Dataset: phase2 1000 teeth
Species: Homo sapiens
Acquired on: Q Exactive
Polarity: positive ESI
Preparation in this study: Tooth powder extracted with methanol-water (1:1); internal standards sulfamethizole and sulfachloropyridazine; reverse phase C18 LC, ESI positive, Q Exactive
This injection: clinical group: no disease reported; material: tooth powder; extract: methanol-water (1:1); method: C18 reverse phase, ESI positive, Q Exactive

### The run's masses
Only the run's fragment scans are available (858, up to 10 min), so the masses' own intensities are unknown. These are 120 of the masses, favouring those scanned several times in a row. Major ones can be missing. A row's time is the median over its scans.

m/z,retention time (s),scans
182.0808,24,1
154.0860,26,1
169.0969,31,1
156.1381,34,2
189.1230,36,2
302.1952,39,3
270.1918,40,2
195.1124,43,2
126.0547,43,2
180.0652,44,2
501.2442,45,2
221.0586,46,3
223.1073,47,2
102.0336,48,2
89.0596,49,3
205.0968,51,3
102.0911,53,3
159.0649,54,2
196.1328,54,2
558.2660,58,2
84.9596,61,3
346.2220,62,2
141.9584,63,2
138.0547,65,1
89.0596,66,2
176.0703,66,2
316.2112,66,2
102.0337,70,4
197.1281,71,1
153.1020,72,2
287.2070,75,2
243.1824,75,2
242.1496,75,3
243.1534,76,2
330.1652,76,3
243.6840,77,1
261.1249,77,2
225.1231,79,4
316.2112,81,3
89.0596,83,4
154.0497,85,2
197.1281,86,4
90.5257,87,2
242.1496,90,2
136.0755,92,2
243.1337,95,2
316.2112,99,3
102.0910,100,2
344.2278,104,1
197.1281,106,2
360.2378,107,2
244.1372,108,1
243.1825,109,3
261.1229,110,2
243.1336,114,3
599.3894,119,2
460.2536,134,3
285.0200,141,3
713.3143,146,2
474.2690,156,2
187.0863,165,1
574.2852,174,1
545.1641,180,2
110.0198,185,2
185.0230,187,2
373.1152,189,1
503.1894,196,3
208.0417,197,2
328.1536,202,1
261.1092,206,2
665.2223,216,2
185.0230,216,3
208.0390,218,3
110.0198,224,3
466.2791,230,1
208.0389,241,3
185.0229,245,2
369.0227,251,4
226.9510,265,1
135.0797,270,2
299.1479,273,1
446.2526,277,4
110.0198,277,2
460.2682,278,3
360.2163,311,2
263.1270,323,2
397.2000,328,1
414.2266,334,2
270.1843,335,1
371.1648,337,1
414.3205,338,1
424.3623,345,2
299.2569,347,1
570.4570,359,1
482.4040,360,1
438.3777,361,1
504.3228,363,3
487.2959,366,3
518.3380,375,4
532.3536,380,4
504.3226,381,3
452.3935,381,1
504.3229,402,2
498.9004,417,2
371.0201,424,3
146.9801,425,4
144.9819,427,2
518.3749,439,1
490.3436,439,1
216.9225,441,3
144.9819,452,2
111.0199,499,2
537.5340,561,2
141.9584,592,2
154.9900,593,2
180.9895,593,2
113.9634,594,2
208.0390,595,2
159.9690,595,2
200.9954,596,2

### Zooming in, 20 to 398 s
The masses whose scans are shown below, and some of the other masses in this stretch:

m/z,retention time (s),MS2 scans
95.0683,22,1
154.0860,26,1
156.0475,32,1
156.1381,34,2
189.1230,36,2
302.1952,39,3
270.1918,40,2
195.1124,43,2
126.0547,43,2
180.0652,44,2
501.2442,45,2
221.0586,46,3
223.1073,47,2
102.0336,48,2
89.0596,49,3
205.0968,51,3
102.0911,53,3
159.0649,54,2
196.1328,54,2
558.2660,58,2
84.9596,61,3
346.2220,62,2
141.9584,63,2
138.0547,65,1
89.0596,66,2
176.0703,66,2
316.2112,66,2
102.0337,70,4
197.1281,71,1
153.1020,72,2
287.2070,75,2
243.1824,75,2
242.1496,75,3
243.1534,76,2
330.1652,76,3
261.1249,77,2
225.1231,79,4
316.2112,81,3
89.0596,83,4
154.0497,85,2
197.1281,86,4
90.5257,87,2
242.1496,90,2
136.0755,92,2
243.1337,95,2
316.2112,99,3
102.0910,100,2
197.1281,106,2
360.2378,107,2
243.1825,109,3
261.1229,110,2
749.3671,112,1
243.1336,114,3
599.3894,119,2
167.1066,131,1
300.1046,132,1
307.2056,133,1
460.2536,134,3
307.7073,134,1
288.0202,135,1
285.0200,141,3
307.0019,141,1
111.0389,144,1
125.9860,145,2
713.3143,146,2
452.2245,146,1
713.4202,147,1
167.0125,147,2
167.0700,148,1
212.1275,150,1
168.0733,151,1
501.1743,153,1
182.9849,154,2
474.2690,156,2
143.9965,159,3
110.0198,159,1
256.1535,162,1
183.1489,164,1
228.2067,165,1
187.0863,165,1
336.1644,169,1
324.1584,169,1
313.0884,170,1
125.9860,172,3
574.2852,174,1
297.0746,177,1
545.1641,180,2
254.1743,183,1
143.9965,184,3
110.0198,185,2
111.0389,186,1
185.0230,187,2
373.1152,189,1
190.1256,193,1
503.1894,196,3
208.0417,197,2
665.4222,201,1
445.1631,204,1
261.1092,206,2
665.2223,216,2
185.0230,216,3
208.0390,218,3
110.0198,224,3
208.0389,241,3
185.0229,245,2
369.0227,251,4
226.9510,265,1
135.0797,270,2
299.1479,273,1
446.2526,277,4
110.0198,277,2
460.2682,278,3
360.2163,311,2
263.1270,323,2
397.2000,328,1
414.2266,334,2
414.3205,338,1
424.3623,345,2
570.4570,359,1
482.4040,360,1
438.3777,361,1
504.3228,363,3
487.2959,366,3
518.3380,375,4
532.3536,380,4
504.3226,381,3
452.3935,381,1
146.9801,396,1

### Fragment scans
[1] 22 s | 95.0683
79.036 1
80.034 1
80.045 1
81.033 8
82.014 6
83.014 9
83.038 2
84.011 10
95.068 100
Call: Best ion formula, uncertain: C6H8N+. The selected precursor is its M+1 isotope peak.

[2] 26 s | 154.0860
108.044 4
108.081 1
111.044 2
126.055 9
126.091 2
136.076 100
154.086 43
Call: [M+H]+ of C8H11NO2; best candidate, uncertain: 4-Deoxypyridoxine, Cc1ncc(CO)c(C)c1O. (p = 0.53).
Ranked candidates for C8H11NO2 [M+H]+: 4-Deoxypyridoxine, Cc1ncc(CO)c(C)c1O: 0.53; none of these: 0.47
Assigned peaks: m/z 126.055 C6H8NO2+ loss of C2H4; m/z 136.076 C8H10NO+ loss of H2O; m/z 154.086 C8H12NO2+ (precursor)

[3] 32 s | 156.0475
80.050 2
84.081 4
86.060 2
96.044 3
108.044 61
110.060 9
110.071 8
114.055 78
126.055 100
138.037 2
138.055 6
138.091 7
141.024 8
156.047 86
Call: Precursor loses CH4S to 108.044. By mass alone: 110.071 C5H8N3+, 110.060 C6H8NO+, 108.044 C6H6NO+. Formula: undetermined. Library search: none.

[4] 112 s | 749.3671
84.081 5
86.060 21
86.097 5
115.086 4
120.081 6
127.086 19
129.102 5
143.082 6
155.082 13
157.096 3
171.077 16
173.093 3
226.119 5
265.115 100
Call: [M+Na]+ of C33H54N6O12; best candidate, uncertain: CC1=CC(=O)N(O)CCCC(N)C(=O)OCCC(C)=CC(=O)N(O)CCCC(N)C(=O)OCCC(C)=CC(=O)N(O)CCCC(N)C(=O)OCC1. (p = 0.66).
Ranked candidates for C33H54N6O12 [M+Na]+: CC1=CC(=O)N(O)CCCC(N)C(=O)OCCC(C)=CC(=O)N(O)CCCC(N)C(=O)OCCC(C)=CC(=O)N(O)CCCC(N)C(=O)OCC1: 0.66; none of these: 0.34
Assigned peaks: m/z 84.081 C5H10N+; m/z 86.060 C4H8NO+; m/z 86.097 C5H12N+; m/z 120.081 C8H10N+; m/z 127.086 C6H11N2O+; m/z 129.102 C6H13N2O+; m/z 155.082 C7H11N2O2+; m/z 171.077 C7H11N2O3+; m/z 226.119 C13H17NNaO+; m/z 265.115 C11H18N2NaO4+

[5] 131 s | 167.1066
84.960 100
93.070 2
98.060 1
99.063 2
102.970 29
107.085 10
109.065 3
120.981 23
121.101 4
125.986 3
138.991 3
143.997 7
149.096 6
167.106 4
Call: Best ion formula, uncertain: C10H15O2+. Possibly formed in the source. Some main peaks are unassigned, so the spectrum may be mixed.

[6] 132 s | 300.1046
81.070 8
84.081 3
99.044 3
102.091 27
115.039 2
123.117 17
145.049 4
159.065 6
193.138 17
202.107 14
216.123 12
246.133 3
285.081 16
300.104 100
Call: Best ion formula, uncertain: C11H19NNaO7+. This ion alone may not settle the call. (p = 0.60).
Assigned peaks: m/z 81.070 C6H9+; m/z 84.081 C5H10N+; m/z 99.044 C5H7O2+; m/z 102.091 C5H12NO+; m/z 115.039 C5H7O3+; m/z 123.117 C9H15+; m/z 145.049 C6H9O4+; m/z 159.065 C7H11O4+; m/z 202.107 C9H16NO4+ loss of C2H3NaO3; m/z 216.123 C10H18NO4+ loss of CHNaO3; m/z 300.104 C11H19NNaO7+ (precursor)

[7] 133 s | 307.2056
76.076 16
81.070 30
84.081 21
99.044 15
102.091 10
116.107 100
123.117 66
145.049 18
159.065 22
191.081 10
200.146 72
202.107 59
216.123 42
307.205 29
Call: By mass alone: 123.117 C9H15+, 116.107 C6H14NO+, 102.091 C5H12NO+, 99.044 C5H7O2+, 84.081 C5H10N+, 81.070 C6H9+, 76.076 C3H10NO+. Possible markers: 84.081 (lysine or pipecolate immonium). Formula: undetermined. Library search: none.

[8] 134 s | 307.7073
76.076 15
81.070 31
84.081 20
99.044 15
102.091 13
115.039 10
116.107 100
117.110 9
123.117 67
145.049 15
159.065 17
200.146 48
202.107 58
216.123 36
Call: By mass alone: 102.091 C5H12NO+, 99.044 C5H7O2+, 84.081 C5H10N+, 81.070 C6H9+, 76.076 C3H10NO+. Possible markers: 84.081 (lysine or pipecolate immonium). Formula: undetermined. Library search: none.

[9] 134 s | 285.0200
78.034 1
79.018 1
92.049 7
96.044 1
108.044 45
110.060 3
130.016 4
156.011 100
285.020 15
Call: Neutral formula C10H9ClN4O2S ([M+H]+); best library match Sulfachloropyridazine, SMILES Nc1ccc(S(=O)(=O)Nc2ccc(Cl)nn2)cc1.
Assigned peaks: m/z 92.049 C6H6N+ from *c1ccc(N)cc1; m/z 108.044 C6H6NO+; m/z 110.060 C6H8NO+; m/z 130.016 C4H5ClN3+ from *Nc1ccc(Cl)nn1; m/z 156.011 C6H6NO2S+ from *S(=O)(=O)c1ccc(N)cc1; m/z 285.020 C10H10ClN4O2S+ (precursor)

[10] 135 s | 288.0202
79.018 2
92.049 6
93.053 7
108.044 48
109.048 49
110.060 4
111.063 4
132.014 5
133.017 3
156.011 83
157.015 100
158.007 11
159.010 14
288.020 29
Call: Likely Cc1onc(NS(=O)(=O)c2ccc(N)cc2)c1Cl (C10H10ClN3O3S, [M+H]+). (p = 0.73).
Ranked candidates for C10H10ClN3O3S [M+H]+: Cc1onc(NS(=O)(=O)c2ccc(N)cc2)c1Cl: 0.73; none of these: 0.27
Assigned peaks: m/z 92.049 C6H6N+ from *c1ccc(N)cc1; m/z 108.044 C6H6NO+; m/z 156.011 C6H6NO2S+ from *S(=O)(=O)c1ccc(N)cc1; m/z 159.010 C6H7O3S+; m/z 288.020 C10H11ClN3O3S+ (precursor)

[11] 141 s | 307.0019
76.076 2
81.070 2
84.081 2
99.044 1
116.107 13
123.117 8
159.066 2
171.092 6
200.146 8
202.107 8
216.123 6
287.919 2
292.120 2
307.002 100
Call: Comes out with scan 9, and together they fit one molecule, C10H9ClN4O2S, as [M+H]+ there and [M+Na]+ here. The ion is then C10H9ClN4NaO2S+.

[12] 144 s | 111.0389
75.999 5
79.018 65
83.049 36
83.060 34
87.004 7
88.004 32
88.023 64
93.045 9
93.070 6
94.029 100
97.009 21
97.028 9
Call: Formula: undetermined. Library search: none.

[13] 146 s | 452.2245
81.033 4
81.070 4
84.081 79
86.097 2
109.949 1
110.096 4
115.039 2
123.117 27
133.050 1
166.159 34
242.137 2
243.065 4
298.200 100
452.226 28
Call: [M+Na]+ of C21H35NO8; best candidate, uncertain: COC(=O)CCC(=O)OCCN1C(C)(C)CC(OC(=O)CCC(=O)OC)CC1(C)C. (p = 0.52).
Ranked candidates for C21H35NO8 [M+Na]+: COC(=O)CCC(=O)OCCN1C(C)(C)CC(OC(=O)CCC(=O)OC)CC1(C)C: 0.52; none of these: 0.48
Assigned peaks: m/z 81.033 C5H5O+; m/z 81.070 C6H9+; m/z 84.081 C5H10N+; m/z 110.096 C7H12N+; m/z 123.117 C9H15+; m/z 166.159 C11H20N+; m/z 243.065 C14H11O4+; m/z 298.200 C16H28NO4+; m/z 452.226 C21H35NNaO8+ (precursor)

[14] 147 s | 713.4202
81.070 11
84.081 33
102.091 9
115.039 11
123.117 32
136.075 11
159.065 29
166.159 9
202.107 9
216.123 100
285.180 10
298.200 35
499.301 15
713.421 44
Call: Best ion formula, uncertain: C36H61N2O12+. (p = 0.67).
Assigned peaks: m/z 81.070 C6H9+; m/z 84.081 C5H10N+; m/z 102.091 C5H12NO+; m/z 115.039 C5H7O3+; m/z 123.117 C9H15+; m/z 136.075 C8H10NO+; m/z 159.065 C7H11O4+; m/z 166.159 C11H20N+; m/z 202.107 C9H16NO4+; m/z 216.123 C10H18NO4+; m/z 285.180 C14H25N2O4+; m/z 298.200 C16H28NO4+; m/z 499.301 C25H43N2O8+; m/z 713.421 C36H61N2O12+ (precursor)

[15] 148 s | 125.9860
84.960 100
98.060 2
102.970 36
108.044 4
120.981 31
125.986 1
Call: Probably not a sample metabolite as such: calcium adduct ion, CaC3H4NO2+. (p = 0.65)

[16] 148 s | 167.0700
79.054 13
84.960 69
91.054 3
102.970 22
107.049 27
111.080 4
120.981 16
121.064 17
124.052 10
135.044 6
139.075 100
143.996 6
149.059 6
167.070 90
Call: Ion C9H11O3+, likely [M+H]+ of C9H10O3; structure open. (p = 0.84).
Assigned peaks: m/z 79.054 C6H7+ loss of C3H4O3; m/z 107.049 C7H7O+ loss of C2H4O2; m/z 121.064 C8H9O+ loss of CH2O2; m/z 124.052 C7H8O2+•; m/z 135.044 C8H7O2+ loss of CH4O; m/z 139.075 C8H11O2+ loss of CO; m/z 149.059 C9H9O2+ loss of H2O; m/z 167.070 C9H11O3+ (precursor)

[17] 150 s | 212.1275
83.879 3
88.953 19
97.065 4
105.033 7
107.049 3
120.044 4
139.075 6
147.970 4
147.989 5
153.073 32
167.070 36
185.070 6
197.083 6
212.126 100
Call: Precursor loses C2H7N to 167.070. By mass alone: 139.075 C8H11O2+, 107.049 C7H7O+, 97.065 C6H9O+. Formula: undetermined. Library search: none.

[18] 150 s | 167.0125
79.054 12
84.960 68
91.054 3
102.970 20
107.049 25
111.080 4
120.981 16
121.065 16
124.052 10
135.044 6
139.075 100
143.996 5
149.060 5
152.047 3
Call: Probably not a sample metabolite as such: calcium adduct ion, CaC5H7N2O2+. A better scan would help confirm this. (p = 0.70)

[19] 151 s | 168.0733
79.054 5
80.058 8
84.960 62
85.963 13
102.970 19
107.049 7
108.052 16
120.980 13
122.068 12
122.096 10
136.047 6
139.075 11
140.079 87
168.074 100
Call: The ion is C9H11O3+. The selected precursor is its M+1 isotope peak.

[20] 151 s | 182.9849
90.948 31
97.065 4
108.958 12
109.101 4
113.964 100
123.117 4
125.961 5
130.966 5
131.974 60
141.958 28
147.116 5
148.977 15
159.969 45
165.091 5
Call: Probably not a sample metabolite as such: iron adduct ion, FeC5H7N2O2+. A better scan would help confirm this. (p = 0.92)

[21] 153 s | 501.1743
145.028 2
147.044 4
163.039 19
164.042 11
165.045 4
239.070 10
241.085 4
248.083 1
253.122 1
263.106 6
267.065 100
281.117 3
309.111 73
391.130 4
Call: Best ion formula, uncertain: C26H29O10+. (p = 0.58).
Assigned peaks: m/z 147.044 C9H7O2+; m/z 163.039 C9H7O3+; m/z 239.070 C15H11O3+; m/z 263.106 C18H15O2+; m/z 267.065 C16H11O4+; m/z 309.111 C19H17O4+

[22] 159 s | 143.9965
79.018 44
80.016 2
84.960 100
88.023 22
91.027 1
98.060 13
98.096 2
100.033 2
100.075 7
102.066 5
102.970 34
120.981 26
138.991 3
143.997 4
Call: Probably not a sample metabolite as such: calcium adduct ion, CaC3H6NO3+. (p = 0.58)

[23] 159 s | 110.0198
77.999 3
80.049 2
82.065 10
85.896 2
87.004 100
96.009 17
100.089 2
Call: Likely inorganic or metal-containing ion. (p = 0.92)

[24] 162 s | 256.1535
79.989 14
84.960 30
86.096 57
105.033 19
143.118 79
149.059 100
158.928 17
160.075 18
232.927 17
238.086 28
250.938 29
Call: Best ion formula, uncertain: C13H22NO4+. A better scan would help confirm this.

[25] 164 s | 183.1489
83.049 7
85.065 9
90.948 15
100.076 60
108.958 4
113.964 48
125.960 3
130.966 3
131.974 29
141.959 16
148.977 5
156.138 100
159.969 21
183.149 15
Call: Ion C10H19N2O+, likely [M+H]+ of C10H18N2O; structure open. A better scan would help confirm this. (p = 0.89).
Assigned peaks: m/z 83.049 C5H7O+; m/z 85.065 C5H9O+ loss of C5H10N2; m/z 100.076 C5H10NO+ loss of C5H9N; m/z 156.138 C9H18NO+ loss of HCN; m/z 183.149 C10H19N2O+ (precursor)

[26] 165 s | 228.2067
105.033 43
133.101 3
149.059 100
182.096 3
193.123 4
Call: Best ion formula, uncertain: C12H26N3O+. A better scan would help confirm this.

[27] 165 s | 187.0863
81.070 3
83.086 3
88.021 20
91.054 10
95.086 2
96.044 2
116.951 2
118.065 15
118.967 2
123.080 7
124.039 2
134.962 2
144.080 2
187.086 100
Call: Best ion formula, uncertain: C11H11N2O+.

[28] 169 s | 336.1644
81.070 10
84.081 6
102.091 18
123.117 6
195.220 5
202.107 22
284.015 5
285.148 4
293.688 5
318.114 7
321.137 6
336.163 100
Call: The ion is C14H26NO8+. A better scan would help confirm this. (p = 0.98).
Assigned peaks: m/z 81.070 C6H9+; m/z 123.117 C9H15+; m/z 202.107 C9H16NO4+; m/z 336.163 C14H26NO8+ (precursor)

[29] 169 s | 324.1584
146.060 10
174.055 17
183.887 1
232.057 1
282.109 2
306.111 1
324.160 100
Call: Best ion formula, uncertain: C20H22NO3+. (p = 0.53).
Assigned peaks: m/z 146.060 C9H8NO+; m/z 174.055 C10H8NO2+; m/z 324.160 C20H22NO3+ (precursor)

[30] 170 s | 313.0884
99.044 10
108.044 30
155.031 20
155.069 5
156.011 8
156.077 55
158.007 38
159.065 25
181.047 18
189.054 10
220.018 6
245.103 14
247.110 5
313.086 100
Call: Precursor loses C5H8O4 to 181.047. By mass alone: 159.065 C7H11O4+, 156.077 C6H10N3O2+, 108.044 C6H6NO+, 99.044 C5H7O2+. Ranked ion formulas (unconfirmed): C10H13N6O6+, score 0.23. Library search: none.

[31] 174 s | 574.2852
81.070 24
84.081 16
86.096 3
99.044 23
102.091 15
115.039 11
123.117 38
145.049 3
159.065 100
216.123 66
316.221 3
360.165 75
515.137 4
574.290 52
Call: Ranked ion formulas (unconfirmed): C27H44NO12+, score 0.86. If C27H44NO12+: assigned product ions: 360.165 C16H26NO8+, 216.123 C10H18NO4+, 159.065 C7H11O4+, 123.117 C9H15+, 115.039 C5H7O3+, 99.044 C5H7O2+, 81.070 C6H9+. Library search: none.

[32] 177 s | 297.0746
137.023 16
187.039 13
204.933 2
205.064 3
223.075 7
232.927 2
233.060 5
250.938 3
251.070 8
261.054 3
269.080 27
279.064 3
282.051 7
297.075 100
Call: Best ion formula, uncertain: C17H13O5+. (p = 0.51).
Assigned peaks: m/z 137.023 C7H5O3+; m/z 187.039 C11H7O3+; m/z 205.064 C15H9O+ loss of C2H4O4; m/z 223.075 C15H11O2+ loss of C2H2O3; m/z 233.060 C16H9O2+ loss of CH2O2 + H2O; m/z 251.070 C16H11O3+ loss of CH2O2; m/z 261.054 C17H9O3+ loss of 2 H2O; m/z 269.080 C16H13O4+ loss of CO; m/z 282.051 C16H10O5+•; m/z 297.075 C17H13O5+ (precursor)

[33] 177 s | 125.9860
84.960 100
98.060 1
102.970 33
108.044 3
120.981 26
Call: Probably not a sample metabolite as such: calcium adduct ion, CaC3H4NO2+. (p = 0.65)

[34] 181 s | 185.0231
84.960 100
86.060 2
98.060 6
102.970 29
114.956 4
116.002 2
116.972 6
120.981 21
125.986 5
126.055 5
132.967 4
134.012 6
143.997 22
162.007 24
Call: Probably not a sample metabolite as such: calcium adduct ion, CaC5H9N2O3+. (p = 0.93)

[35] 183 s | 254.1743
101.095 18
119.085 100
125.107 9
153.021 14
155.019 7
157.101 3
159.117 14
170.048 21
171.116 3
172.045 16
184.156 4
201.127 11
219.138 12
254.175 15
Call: Ion C14H24NO3+, likely [M+NH4]+ of C14H20O3; structure open. (p = 0.75).
Assigned peaks: m/z 119.085 C9H11+; m/z 159.117 C12H15+; m/z 201.127 C14H17O+ loss of 2 H2O + NH3; m/z 219.138 C14H19O2+ loss of H2O + NH3; m/z 254.175 C14H24NO3+ (precursor)

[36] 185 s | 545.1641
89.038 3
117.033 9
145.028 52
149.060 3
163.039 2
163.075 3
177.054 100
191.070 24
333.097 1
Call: Ion C27H29O12+, likely [M+H]+ of C27H28O12; structure open. (p = 1.00).
Ranked candidates for C27H28O12 [M+H]+: COc1ccc(C=CC(=O)OC2CC(O)(C(=O)O)CC(O)C2OC(=O)C=Cc2ccc(O)c(OC)c2)cc1O: 0.22; 4,5-Diferuloylquinic acid, COc1cc(C=CC(=O)OC2CC(O)(C(=O)O)CC(O)C2OC(=O)C=Cc2ccc(O)c(OC)c2)ccc1O: 0.06; 3,5-Diferuloylquinic acid, COc1cc(C=CC(=O)OC2CC(O)(C(=O)O)CC(OC(=O)C=Cc3ccc(O)c(OC)c3)C2O)ccc1O: 0.03; none of these: 0.69
Assigned peaks: m/z 117.033 C8H5O+; m/z 145.028 C9H5O2+; m/z 177.054 C10H9O3+; m/z 191.070 C11H11O3+

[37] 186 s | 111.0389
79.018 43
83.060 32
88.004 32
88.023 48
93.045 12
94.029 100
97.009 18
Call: Formula: undetermined. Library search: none.

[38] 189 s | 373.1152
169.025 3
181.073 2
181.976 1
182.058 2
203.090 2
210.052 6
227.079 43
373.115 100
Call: [M+Na]+ of C20H18N2O4; a weak lead is O=C(C=Cc1ccc(O)cc1)NC(Cc1c[nH]c2ccccc12)C(=O)O or something close to it. (p = 0.51).
Ranked candidates for C20H18N2O4 [M+Na]+: O=C(C=Cc1ccc(O)cc1)NC(Cc1c[nH]c2ccccc12)C(=O)O: 0.18; O=C(C=Cc1ccccc1O)NC(Cc1c[nH]c2ccccc12)C(=O)O: 0.09; O=C(C=Cc1cccc(O)c1)NC(Cc1c[nH]c2ccccc12)C(=O)O (in silico): 0.03; none of these: 0.70
Assigned peaks: m/z 181.073 C10H10N2Na+; m/z 210.052 C11H9NNaO2+; m/z 227.079 C11H12N2NaO2+; m/z 373.115 C20H18N2NaO4+ (precursor)

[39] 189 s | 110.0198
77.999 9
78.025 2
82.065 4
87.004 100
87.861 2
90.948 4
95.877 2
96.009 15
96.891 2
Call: Likely inorganic or metal-containing ion. (p = 0.92)

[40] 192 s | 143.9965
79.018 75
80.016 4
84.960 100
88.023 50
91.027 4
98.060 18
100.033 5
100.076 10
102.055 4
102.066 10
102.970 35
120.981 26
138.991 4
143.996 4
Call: Probably not a sample metabolite as such: calcium adduct ion, CaC3H6NO3+. (p = 0.58)

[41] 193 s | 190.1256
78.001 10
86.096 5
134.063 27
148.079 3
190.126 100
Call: Ion C9H20NOS+, likely [M+H]+ of C9H19NOS; structure open. (p = 0.87).
Assigned peaks: m/z 78.001 CH4NOS+; m/z 86.096 C5H12N+; m/z 134.063 C5H12NOS+ loss of C4H8; m/z 148.079 C6H14NOS+ loss of C3H6; m/z 190.126 C9H20NOS+ (precursor)

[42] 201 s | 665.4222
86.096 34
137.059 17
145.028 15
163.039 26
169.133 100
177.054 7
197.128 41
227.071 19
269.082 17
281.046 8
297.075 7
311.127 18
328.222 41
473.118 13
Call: Ion C33H57N6O8+, likely [M+H]+ of C33H56N6O8; structure open. A better scan would help confirm this. (p = 0.91).
Assigned peaks: m/z 86.096 C5H12N+; m/z 137.059 C8H9O2+; m/z 145.028 C9H5O2+; m/z 163.039 C9H7O3+; m/z 169.133 C9H17N2O+; m/z 177.054 C10H9O3+; m/z 197.128 C10H17N2O2+; m/z 227.071 C14H11O3+; m/z 269.082 C17H9N4+; m/z 297.075 C17H13O5+; m/z 311.127 C19H19O4+; m/z 328.222 C16H30N3O4+

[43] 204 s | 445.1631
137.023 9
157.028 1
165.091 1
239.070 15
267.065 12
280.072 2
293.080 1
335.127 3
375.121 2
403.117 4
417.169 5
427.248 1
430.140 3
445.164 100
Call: Precursor loses CO to 417.169, C3H6 to 403.117. Ranked ion formulas (unconfirmed): C27H25O6+, score 0.77; C19H29N2O8S+, score 0.13. If C27H25O6+: fragments: 417.169 C26H25O5+, 403.117 C24H19O6+, 375.121 C23H19O5+, 335.127 C21H19O4+, 293.080 C18H13O4+, 267.065 C16H11O4+, 239.070 C15H11O3+, 165.091 C10H13O2+, 137.023 C7H5O3+. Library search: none.

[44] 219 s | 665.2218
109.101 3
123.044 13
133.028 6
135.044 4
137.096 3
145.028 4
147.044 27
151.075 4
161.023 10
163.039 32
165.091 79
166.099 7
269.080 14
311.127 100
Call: Ranked ion formulas (unconfirmed): C35H37O13+, score 0.79. If right, neutral C35H36O13, [M+H]+. If C35H37O13+: peaks explained: 311.127 C19H19O4+, 269.080 C16H13O4+, 165.091 C10H13O2+, 163.039 C9H7O3+, 161.023 C9H5O3+, 147.044 C9H7O2+, 145.028 C9H5O2+, 133.028 C8H5O2+, 123.044 C7H7O2+. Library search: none.

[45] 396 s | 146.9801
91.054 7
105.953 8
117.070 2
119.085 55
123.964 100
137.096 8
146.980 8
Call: Formula: undetermined. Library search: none.

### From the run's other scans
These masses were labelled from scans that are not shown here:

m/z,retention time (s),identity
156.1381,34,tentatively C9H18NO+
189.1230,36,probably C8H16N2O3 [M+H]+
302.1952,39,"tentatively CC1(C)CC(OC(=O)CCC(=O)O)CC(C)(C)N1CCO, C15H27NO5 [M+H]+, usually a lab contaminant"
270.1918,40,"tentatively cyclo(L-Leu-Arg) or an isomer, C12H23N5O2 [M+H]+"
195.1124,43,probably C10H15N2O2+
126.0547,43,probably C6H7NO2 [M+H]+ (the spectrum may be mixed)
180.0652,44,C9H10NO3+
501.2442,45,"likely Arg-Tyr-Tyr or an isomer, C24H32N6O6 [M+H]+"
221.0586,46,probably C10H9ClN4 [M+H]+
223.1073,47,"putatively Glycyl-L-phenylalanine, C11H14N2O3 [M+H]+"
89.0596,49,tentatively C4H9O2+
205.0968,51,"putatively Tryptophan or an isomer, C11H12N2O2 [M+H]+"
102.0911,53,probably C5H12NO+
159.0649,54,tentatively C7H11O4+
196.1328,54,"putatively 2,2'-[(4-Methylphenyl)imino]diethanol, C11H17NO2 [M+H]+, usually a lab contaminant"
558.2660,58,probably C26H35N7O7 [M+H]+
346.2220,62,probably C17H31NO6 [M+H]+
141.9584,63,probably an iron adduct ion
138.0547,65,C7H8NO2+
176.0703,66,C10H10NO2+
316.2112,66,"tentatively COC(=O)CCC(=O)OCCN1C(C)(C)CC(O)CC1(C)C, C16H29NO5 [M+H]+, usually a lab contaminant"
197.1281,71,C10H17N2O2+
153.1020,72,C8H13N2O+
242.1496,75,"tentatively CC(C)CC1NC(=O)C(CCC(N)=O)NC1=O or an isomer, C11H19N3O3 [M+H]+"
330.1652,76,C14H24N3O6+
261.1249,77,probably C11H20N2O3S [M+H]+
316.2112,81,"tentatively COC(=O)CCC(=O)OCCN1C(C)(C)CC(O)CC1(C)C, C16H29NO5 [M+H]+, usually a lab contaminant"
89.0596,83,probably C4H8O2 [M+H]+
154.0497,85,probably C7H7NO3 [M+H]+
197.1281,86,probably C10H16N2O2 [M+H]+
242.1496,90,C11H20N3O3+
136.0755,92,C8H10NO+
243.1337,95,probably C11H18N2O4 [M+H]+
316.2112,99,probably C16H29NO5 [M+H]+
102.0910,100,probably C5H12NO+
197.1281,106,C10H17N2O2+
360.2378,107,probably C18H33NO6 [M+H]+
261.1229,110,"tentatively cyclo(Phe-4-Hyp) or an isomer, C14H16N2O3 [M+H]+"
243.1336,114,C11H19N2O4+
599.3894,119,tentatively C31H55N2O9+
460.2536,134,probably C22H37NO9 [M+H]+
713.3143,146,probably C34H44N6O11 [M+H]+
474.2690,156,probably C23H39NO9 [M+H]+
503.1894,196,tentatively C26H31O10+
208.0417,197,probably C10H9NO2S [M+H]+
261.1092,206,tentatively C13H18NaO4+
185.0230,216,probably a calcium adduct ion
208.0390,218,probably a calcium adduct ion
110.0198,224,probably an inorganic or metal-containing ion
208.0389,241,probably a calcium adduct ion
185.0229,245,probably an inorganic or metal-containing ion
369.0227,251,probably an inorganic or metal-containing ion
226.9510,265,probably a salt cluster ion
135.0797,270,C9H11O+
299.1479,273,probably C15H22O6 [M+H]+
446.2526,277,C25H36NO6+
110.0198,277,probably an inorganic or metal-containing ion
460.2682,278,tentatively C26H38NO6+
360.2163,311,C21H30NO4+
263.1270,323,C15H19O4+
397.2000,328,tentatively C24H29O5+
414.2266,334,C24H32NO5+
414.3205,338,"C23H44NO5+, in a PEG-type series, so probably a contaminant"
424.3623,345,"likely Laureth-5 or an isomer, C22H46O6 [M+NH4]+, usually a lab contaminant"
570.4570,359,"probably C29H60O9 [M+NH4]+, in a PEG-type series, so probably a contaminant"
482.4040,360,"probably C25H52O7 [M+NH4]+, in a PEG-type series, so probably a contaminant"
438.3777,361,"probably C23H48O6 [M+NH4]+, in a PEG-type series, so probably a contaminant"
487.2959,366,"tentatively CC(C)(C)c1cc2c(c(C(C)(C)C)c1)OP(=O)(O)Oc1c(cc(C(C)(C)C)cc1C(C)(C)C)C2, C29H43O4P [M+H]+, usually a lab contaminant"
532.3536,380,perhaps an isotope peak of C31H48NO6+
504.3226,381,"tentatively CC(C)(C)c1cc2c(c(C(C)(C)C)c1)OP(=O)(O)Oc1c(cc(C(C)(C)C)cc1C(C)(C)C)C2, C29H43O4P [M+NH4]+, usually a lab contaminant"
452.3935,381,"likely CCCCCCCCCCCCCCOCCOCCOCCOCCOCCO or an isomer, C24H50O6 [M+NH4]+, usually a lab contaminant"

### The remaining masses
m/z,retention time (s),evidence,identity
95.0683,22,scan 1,perhaps an isotope peak of C6H8N+
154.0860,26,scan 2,"tentatively 4-Deoxypyridoxine, C8H11NO2 [M+H]+"
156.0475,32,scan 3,unlabelled
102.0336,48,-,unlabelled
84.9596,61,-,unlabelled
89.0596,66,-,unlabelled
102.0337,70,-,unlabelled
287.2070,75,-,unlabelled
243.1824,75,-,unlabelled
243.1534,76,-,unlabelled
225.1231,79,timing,probably [M+H-NH3]+ of the molecule that gives 242.1496 (tentatively CC(C)CC1NC(=O)C(CCC(N)=O)NC1=O or an isomer)
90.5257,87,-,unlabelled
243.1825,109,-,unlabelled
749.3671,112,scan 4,"tentatively CC1=CC(=O)N(O)CCCC(N)C(=O)OCCC(C)=CC(=O)N(O)CCCC(N)C(=O)OCCC(C)=CC(=O)N(O)CCCC(N)C(=O)OCC1, C33H54N6O12 [M+Na]+"
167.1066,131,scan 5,tentatively C10H15O2+ (the spectrum may be mixed)
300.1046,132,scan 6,tentatively C11H19NNaO7+
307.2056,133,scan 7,unlabelled
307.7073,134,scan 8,unlabelled
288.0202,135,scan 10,"likely Cc1onc(NS(=O)(=O)c2ccc(N)cc2)c1Cl, C10H10ClN3O3S [M+H]+, often an added standard"
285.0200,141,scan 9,"putatively Sulfachloropyridazine, C10H9ClN4O2S [M+H]+, often an added standard"
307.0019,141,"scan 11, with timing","probably [M+Na]+ of the molecule that gives 285.0200 (putatively Sulfachloropyridazine), often an added standard"
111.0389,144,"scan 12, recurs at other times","unlabelled (perhaps background, or a peak's tail)"
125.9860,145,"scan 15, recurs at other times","probably a calcium adduct ion (perhaps background, or a peak's tail)"
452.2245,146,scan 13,"tentatively COC(=O)CCC(=O)OCCN1C(C)(C)CC(OC(=O)CCC(=O)OC)CC1(C)C, C21H35NO8 [M+Na]+, usually a lab contaminant"
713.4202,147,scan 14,tentatively C36H61N2O12+
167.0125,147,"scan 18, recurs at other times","probably a calcium adduct ion (perhaps background, or a peak's tail)"
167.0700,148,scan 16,probably C9H10O3 [M+H]+
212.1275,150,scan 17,unlabelled
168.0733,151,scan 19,perhaps an isotope peak of C9H11O3+
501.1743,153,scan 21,tentatively C26H29O10+
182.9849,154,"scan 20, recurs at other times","probably an iron adduct ion (perhaps background, or a peak's tail)"
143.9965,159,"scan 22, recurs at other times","probably a calcium adduct ion (perhaps background, or a peak's tail)"
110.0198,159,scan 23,probably an inorganic or metal-containing ion
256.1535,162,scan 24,tentatively C13H22NO4+
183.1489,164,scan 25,probably C10H18N2O [M+H]+
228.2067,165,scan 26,tentatively C12H26N3O+
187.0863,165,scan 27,tentatively C11H11N2O+
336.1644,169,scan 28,probably C14H26NO8+
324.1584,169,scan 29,tentatively C20H22NO3+
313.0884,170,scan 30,unlabelled
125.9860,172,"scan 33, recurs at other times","probably a calcium adduct ion (perhaps background, or a peak's tail)"
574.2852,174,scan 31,unlabelled
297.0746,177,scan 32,tentatively C17H13O5+
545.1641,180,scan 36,probably C27H28O12 [M+H]+
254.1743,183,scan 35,probably C14H20O3 [M+NH4]+
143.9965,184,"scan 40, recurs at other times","probably a calcium adduct ion (perhaps background, or a peak's tail)"
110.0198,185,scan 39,probably an inorganic or metal-containing ion
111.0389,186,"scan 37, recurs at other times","unlabelled (perhaps background, or a peak's tail)"
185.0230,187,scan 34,probably a calcium adduct ion
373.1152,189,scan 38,"tentatively O=C(C=Cc1ccc(O)cc1)NC(Cc1c[nH]c2ccccc12)C(=O)O or an isomer, C20H18N2O4 [M+Na]+"
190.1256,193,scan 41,probably C9H19NOS [M+H]+
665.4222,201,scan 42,probably C33H56N6O8 [M+H]+
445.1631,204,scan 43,unlabelled
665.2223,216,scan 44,unlabelled
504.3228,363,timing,"probably [M+NH4]+ of the molecule that gives 487.2959 (C29H43O4P), usually a lab contaminant"
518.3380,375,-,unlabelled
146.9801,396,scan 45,unlabelled

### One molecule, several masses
- At 75 s, 2 masses probably come from one molecule, tentatively CC(C)CC1NC(=O)C(CCC(N)=O)NC1=O or an isomer (C11H19N3O3): 242.1496 [M+H]+ and 225.1231 [M+H-NH3]+.
- At 141 s, 2 masses probably come from one molecule, putatively Sulfachloropyridazine (C10H9ClN4O2S), often an added standard: 285.0200 [M+H]+ and 307.0019 [M+Na]+.
- At 366 s, 2 masses probably come from one molecule, tentatively CC(C)(C)c1cc2c(c(C(C)(C)C)c1)OP(=O)(O)Oc1c(cc(C(C)(C)C)cc1C(C)(C)C)C2 (C29H43O4P), usually a lab contaminant: 487.2959 [M+H]+ and 504.3228 [M+NH4]+.